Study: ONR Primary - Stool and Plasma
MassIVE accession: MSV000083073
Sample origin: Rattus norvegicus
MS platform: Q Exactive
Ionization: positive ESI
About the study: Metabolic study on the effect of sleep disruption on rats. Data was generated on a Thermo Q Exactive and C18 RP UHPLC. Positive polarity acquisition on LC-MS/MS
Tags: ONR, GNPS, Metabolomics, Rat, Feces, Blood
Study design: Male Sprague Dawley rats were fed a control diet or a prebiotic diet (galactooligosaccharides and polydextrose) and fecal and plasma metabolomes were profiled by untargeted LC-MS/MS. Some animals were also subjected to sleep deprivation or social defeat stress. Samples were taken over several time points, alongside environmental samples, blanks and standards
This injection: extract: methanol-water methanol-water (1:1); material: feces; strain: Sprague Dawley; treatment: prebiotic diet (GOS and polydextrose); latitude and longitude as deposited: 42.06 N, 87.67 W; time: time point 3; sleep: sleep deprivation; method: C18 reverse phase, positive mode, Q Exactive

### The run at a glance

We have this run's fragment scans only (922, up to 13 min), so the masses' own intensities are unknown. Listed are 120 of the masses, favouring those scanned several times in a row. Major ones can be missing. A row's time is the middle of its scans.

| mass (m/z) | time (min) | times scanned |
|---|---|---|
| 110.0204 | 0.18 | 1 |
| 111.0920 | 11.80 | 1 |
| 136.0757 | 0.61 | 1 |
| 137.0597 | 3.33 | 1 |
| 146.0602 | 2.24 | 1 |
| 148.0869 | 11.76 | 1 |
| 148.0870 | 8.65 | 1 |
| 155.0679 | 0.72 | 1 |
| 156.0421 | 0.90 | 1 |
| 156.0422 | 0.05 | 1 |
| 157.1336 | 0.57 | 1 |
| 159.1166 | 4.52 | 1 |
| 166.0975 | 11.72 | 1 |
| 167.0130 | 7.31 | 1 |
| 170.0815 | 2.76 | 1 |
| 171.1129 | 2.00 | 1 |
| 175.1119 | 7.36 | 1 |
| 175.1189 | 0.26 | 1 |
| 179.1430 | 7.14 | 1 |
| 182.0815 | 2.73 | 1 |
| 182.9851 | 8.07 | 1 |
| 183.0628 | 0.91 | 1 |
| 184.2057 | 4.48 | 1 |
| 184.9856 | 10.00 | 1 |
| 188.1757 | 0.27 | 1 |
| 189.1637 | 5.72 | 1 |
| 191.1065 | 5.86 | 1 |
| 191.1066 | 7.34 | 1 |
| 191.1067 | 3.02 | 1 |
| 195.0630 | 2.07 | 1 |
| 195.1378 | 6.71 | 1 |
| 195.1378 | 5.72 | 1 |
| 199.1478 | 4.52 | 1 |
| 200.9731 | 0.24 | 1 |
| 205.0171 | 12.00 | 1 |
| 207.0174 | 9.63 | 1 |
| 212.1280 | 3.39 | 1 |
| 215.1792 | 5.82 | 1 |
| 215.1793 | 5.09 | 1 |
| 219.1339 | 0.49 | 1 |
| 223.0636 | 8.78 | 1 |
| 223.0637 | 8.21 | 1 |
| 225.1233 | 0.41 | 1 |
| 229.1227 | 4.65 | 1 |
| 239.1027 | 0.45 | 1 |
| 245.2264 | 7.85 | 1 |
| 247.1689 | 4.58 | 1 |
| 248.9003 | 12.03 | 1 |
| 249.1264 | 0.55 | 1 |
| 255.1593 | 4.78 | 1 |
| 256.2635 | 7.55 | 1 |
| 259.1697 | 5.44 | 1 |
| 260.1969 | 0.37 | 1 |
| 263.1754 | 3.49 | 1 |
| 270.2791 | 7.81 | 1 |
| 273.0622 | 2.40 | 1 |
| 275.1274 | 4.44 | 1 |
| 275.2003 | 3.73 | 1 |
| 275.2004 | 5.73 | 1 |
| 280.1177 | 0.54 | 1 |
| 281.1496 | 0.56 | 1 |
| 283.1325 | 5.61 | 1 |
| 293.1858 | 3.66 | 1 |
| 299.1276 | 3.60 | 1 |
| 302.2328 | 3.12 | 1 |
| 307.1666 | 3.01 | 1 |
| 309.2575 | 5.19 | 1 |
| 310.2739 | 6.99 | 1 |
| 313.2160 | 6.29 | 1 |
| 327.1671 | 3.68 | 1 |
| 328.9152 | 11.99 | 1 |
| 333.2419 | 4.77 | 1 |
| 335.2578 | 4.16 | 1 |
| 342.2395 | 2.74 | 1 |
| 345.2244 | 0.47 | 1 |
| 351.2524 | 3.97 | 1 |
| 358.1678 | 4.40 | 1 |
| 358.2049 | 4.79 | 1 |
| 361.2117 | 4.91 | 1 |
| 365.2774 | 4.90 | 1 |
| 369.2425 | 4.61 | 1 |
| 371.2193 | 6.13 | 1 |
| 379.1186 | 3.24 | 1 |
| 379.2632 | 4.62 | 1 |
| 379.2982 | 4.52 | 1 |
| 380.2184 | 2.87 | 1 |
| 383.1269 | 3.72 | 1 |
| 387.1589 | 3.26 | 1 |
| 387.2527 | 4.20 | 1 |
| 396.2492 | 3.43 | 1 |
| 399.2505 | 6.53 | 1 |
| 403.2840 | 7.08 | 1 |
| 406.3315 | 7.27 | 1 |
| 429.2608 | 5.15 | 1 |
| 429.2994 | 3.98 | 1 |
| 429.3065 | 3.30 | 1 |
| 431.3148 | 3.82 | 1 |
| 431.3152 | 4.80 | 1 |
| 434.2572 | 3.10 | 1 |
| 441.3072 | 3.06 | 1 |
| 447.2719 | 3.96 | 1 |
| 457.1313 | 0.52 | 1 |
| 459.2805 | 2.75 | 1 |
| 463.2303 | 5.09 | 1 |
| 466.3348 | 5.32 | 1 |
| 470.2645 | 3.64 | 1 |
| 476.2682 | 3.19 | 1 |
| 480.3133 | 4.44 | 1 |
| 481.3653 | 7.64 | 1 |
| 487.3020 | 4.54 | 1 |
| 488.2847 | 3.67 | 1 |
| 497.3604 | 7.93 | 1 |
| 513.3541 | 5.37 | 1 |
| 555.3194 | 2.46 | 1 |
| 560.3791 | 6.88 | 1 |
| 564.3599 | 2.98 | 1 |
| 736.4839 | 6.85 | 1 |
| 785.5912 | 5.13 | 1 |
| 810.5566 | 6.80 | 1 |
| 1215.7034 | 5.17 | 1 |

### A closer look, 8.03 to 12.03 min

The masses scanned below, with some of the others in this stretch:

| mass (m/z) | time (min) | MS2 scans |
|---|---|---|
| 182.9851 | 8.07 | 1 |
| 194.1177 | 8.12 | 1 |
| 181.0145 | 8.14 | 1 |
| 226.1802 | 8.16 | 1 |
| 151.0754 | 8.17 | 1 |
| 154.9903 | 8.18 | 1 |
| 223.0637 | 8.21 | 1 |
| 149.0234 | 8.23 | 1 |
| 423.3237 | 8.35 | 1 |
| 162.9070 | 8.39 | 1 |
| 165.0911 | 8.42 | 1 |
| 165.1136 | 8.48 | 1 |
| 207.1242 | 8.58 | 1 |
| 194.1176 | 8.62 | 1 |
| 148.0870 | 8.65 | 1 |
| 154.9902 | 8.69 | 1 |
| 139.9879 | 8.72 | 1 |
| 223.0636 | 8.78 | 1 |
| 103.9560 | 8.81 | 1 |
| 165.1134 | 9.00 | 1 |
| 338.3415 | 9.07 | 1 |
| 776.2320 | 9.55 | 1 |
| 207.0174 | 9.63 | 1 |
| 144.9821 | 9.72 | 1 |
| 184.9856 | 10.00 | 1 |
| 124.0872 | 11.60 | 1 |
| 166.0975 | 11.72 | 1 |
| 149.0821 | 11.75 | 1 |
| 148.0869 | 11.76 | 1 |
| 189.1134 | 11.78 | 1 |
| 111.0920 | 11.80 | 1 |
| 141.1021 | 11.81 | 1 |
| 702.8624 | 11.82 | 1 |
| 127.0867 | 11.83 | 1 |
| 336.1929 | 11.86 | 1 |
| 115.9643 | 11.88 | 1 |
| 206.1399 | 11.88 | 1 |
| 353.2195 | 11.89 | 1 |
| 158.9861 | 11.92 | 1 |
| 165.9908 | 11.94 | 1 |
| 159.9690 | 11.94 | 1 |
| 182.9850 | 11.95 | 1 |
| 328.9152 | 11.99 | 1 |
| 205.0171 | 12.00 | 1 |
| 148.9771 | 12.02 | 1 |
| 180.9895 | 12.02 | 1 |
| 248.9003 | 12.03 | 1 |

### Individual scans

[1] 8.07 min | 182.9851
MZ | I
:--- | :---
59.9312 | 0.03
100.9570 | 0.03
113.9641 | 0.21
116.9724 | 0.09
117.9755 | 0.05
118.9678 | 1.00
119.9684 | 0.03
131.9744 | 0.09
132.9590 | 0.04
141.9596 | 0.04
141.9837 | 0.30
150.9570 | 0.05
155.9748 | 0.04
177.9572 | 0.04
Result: Likely inorganic or metal-containing ion.

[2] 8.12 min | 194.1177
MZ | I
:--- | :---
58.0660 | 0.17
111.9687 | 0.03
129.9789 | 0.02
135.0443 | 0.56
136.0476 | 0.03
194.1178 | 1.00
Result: Tentatively (4-carboxyphenyl)methyl-trimethylazanium, C[N+](C)(C)Cc1ccc(C(=O)O)cc1 (C11H16NO2, [M]+).
Peak formulas, by exact mass:
m/z 194.1178 precursor
m/z 135.0443 C8H7O2+ loss of C3H9N
m/z 58.0660 C3H8N+
Structure candidates for C11H16NO2 [M]+, most likely first:
(4-carboxyphenyl)methyl-trimethylazanium, C[N+](C)(C)Cc1ccc(C(=O)O)cc1, p=0.58
(3-carboxyphenyl)methyl-trimethylazanium, C[N+](C)(C)Cc1cccc(C(=O)O)c1, p=0.06
other, p=0.36

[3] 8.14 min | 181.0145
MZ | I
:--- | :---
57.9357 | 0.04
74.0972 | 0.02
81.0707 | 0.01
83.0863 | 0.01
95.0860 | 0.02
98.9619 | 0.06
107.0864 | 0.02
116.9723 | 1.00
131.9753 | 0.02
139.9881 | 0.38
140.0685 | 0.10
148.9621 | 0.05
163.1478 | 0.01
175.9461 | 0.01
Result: Likely inorganic or metal-containing ion.

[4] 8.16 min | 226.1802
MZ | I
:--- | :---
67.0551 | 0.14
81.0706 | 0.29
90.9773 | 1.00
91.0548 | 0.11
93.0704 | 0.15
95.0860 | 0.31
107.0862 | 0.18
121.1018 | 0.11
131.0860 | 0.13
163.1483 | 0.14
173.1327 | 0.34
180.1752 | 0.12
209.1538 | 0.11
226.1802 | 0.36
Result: Composition C13H24NO2+; not identified further.
Peak formulas, by exact mass:
m/z 226.1802 precursor
m/z 209.1538 C13H21O2+ loss of NH3
m/z 180.1752 C12H22N+ loss of CH2O2
m/z 173.1327 C13H17+ loss of 2 H2O + NH3
m/z 163.1483 C12H19+ loss of CH5NO2
m/z 131.0860 C10H11+
m/z 121.1018 C9H13+
m/z 107.0862 C8H11+
m/z 95.0860 C7H11+
m/z 93.0704 C7H9+
m/z 91.0548 C7H7+
m/z 81.0706 C6H9+
m/z 67.0551 C5H7+

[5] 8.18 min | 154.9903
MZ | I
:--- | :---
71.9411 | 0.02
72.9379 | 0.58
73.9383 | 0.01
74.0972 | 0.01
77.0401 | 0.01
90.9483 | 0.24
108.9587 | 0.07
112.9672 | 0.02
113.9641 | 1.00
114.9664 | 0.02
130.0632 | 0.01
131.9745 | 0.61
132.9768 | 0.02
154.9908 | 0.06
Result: Likely inorganic or metal-containing ion.

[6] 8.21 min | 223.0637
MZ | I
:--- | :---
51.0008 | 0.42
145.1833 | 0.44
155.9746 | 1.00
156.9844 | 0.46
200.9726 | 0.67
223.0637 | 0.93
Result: Likely inorganic or metal-containing ion. A better scan would help confirm this.

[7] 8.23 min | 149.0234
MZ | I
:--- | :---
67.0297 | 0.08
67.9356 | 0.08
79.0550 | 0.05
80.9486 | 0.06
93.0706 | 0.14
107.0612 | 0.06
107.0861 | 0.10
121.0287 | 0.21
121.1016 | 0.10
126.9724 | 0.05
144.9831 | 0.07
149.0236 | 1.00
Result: Tentative composition C8H5O3+.

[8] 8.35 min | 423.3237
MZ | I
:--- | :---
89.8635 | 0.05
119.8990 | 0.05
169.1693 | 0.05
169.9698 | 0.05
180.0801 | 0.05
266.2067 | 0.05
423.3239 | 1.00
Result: Composition C27H44NaO2+; not identified further. This ion alone may not settle the call.

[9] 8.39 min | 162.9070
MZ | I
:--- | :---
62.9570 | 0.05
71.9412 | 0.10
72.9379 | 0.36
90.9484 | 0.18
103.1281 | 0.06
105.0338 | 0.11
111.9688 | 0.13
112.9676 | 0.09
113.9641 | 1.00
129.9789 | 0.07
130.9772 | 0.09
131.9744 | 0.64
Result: Likely inorganic or metal-containing ion.

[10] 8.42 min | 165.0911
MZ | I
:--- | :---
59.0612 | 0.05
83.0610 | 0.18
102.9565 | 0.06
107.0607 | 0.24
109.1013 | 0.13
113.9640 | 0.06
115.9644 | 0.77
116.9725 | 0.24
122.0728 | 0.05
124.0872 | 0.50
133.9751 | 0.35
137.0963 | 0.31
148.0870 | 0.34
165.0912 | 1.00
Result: Tentative composition C10H13O2+.

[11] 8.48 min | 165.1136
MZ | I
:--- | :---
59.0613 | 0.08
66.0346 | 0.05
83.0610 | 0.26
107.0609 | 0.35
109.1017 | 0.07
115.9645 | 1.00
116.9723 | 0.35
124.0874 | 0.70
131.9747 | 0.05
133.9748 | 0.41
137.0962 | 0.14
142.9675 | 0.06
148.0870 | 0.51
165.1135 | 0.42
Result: Tentative composition C8H13N4+.

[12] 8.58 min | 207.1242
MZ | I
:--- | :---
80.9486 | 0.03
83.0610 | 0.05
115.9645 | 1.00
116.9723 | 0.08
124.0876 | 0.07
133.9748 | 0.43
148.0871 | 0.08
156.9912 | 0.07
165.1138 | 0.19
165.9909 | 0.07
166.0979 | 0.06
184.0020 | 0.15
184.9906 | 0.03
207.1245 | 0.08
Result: Composition C10H15N4O+; not identified further. A better scan would help confirm this. Some main peaks are unassigned, so the spectrum may be mixed.

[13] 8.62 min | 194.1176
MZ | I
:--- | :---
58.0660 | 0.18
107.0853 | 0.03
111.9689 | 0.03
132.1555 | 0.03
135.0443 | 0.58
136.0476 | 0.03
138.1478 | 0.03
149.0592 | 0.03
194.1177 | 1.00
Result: Tentatively (4-carboxyphenyl)methyl-trimethylazanium, C[N+](C)(C)Cc1ccc(C(=O)O)cc1 (C11H16NO2, [M]+).
Peak formulas, by exact mass:
m/z 194.1177 precursor
m/z 149.0592 C9H9O2+ loss of C2H7N
m/z 135.0443 C8H7O2+ loss of C3H9N
m/z 107.0853 C8H11+ loss of C3H5NO2
m/z 58.0660 C3H8N+
Structure candidates for C11H16NO2 [M]+, most likely first:
(4-carboxyphenyl)methyl-trimethylazanium, C[N+](C)(C)Cc1ccc(C(=O)O)cc1, p=0.57
(3-carboxyphenyl)methyl-trimethylazanium, C[N+](C)(C)Cc1cccc(C(=O)O)c1, p=0.06
other, p=0.37

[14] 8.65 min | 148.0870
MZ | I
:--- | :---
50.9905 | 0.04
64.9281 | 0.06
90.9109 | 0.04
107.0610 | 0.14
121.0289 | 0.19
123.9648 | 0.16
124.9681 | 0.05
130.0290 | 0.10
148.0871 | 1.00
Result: Tentative composition C8H10N3+. Possibly formed in the source.

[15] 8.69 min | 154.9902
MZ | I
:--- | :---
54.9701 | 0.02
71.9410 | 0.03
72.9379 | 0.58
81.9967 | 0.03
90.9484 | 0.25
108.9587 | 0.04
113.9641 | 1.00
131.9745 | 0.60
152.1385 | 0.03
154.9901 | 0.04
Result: Likely inorganic or metal-containing ion.

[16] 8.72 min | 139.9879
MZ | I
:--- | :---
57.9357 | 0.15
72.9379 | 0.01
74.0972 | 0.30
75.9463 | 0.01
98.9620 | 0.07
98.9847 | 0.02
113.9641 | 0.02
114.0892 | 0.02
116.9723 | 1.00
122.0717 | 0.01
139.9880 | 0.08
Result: Likely inorganic or metal-containing ion. A better scan would help confirm this.

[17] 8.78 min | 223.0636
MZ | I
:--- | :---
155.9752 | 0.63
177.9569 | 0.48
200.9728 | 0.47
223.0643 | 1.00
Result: Likely metal adduct ion.

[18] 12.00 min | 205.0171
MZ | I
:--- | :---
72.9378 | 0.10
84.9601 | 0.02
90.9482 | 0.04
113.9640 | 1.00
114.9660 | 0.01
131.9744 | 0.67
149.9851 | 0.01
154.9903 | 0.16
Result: Likely inorganic or metal-containing ion.

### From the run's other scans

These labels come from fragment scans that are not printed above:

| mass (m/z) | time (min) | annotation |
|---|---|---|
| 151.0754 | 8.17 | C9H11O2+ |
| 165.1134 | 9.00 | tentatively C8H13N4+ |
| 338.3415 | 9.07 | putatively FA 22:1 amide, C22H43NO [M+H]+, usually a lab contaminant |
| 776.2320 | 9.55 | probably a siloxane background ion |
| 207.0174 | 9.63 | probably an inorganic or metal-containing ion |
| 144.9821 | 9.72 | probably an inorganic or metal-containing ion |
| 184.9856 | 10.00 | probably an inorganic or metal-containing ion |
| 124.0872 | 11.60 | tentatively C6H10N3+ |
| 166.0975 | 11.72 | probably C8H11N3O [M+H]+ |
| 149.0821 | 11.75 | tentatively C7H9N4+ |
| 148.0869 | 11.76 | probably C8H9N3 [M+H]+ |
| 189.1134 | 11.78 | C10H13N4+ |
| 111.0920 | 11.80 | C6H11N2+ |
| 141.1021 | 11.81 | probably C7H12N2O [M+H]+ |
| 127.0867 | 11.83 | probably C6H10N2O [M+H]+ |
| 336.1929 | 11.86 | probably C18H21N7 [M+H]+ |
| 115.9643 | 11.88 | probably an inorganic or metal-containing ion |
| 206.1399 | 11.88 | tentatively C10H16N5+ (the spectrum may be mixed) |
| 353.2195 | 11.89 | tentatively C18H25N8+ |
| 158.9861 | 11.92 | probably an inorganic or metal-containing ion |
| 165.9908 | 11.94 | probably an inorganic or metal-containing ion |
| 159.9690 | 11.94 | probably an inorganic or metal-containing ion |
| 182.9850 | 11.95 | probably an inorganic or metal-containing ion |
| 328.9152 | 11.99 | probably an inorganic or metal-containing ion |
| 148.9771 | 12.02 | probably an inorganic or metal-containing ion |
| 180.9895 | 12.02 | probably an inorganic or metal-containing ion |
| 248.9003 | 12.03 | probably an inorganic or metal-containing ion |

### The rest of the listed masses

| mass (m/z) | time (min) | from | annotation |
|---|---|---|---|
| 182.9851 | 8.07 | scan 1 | probably an inorganic or metal-containing ion |
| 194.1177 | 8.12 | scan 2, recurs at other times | tentatively (4-carboxyphenyl)methyl-trimethylazanium, C11H16NO2 [M]+, usually a lab contaminant (perhaps background, or a peak's tail) |
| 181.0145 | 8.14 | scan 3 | probably an inorganic or metal-containing ion |
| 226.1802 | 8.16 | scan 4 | C13H24NO2+ |
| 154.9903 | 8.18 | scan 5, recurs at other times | probably an inorganic or metal-containing ion (perhaps background, or a peak's tail) |
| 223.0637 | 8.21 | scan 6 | probably an inorganic or metal-containing ion |
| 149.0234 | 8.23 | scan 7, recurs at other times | tentatively C8H5O3+ (perhaps background, or a peak's tail) |
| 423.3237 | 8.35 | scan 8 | probably C27H44NaO2+ |
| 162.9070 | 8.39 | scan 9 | probably an inorganic or metal-containing ion |
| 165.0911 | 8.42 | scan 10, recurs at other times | tentatively C10H13O2+ (perhaps background, or a peak's tail) |
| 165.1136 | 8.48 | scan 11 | tentatively C8H13N4+ |
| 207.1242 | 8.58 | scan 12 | probably C10H15N4O+ (the spectrum may be mixed) |
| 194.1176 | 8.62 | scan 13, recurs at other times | tentatively (4-carboxyphenyl)methyl-trimethylazanium, C11H16NO2 [M]+, usually a lab contaminant (perhaps background, or a peak's tail) |
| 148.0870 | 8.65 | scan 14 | tentatively C8H10N3+ |
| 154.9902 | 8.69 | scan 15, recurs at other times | probably an inorganic or metal-containing ion (perhaps background, or a peak's tail) |
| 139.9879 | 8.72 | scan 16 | probably an inorganic or metal-containing ion |
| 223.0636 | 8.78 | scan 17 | probably a metal adduct ion |
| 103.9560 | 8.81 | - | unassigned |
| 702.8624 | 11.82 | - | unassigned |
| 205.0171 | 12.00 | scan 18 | probably an inorganic or metal-containing ion |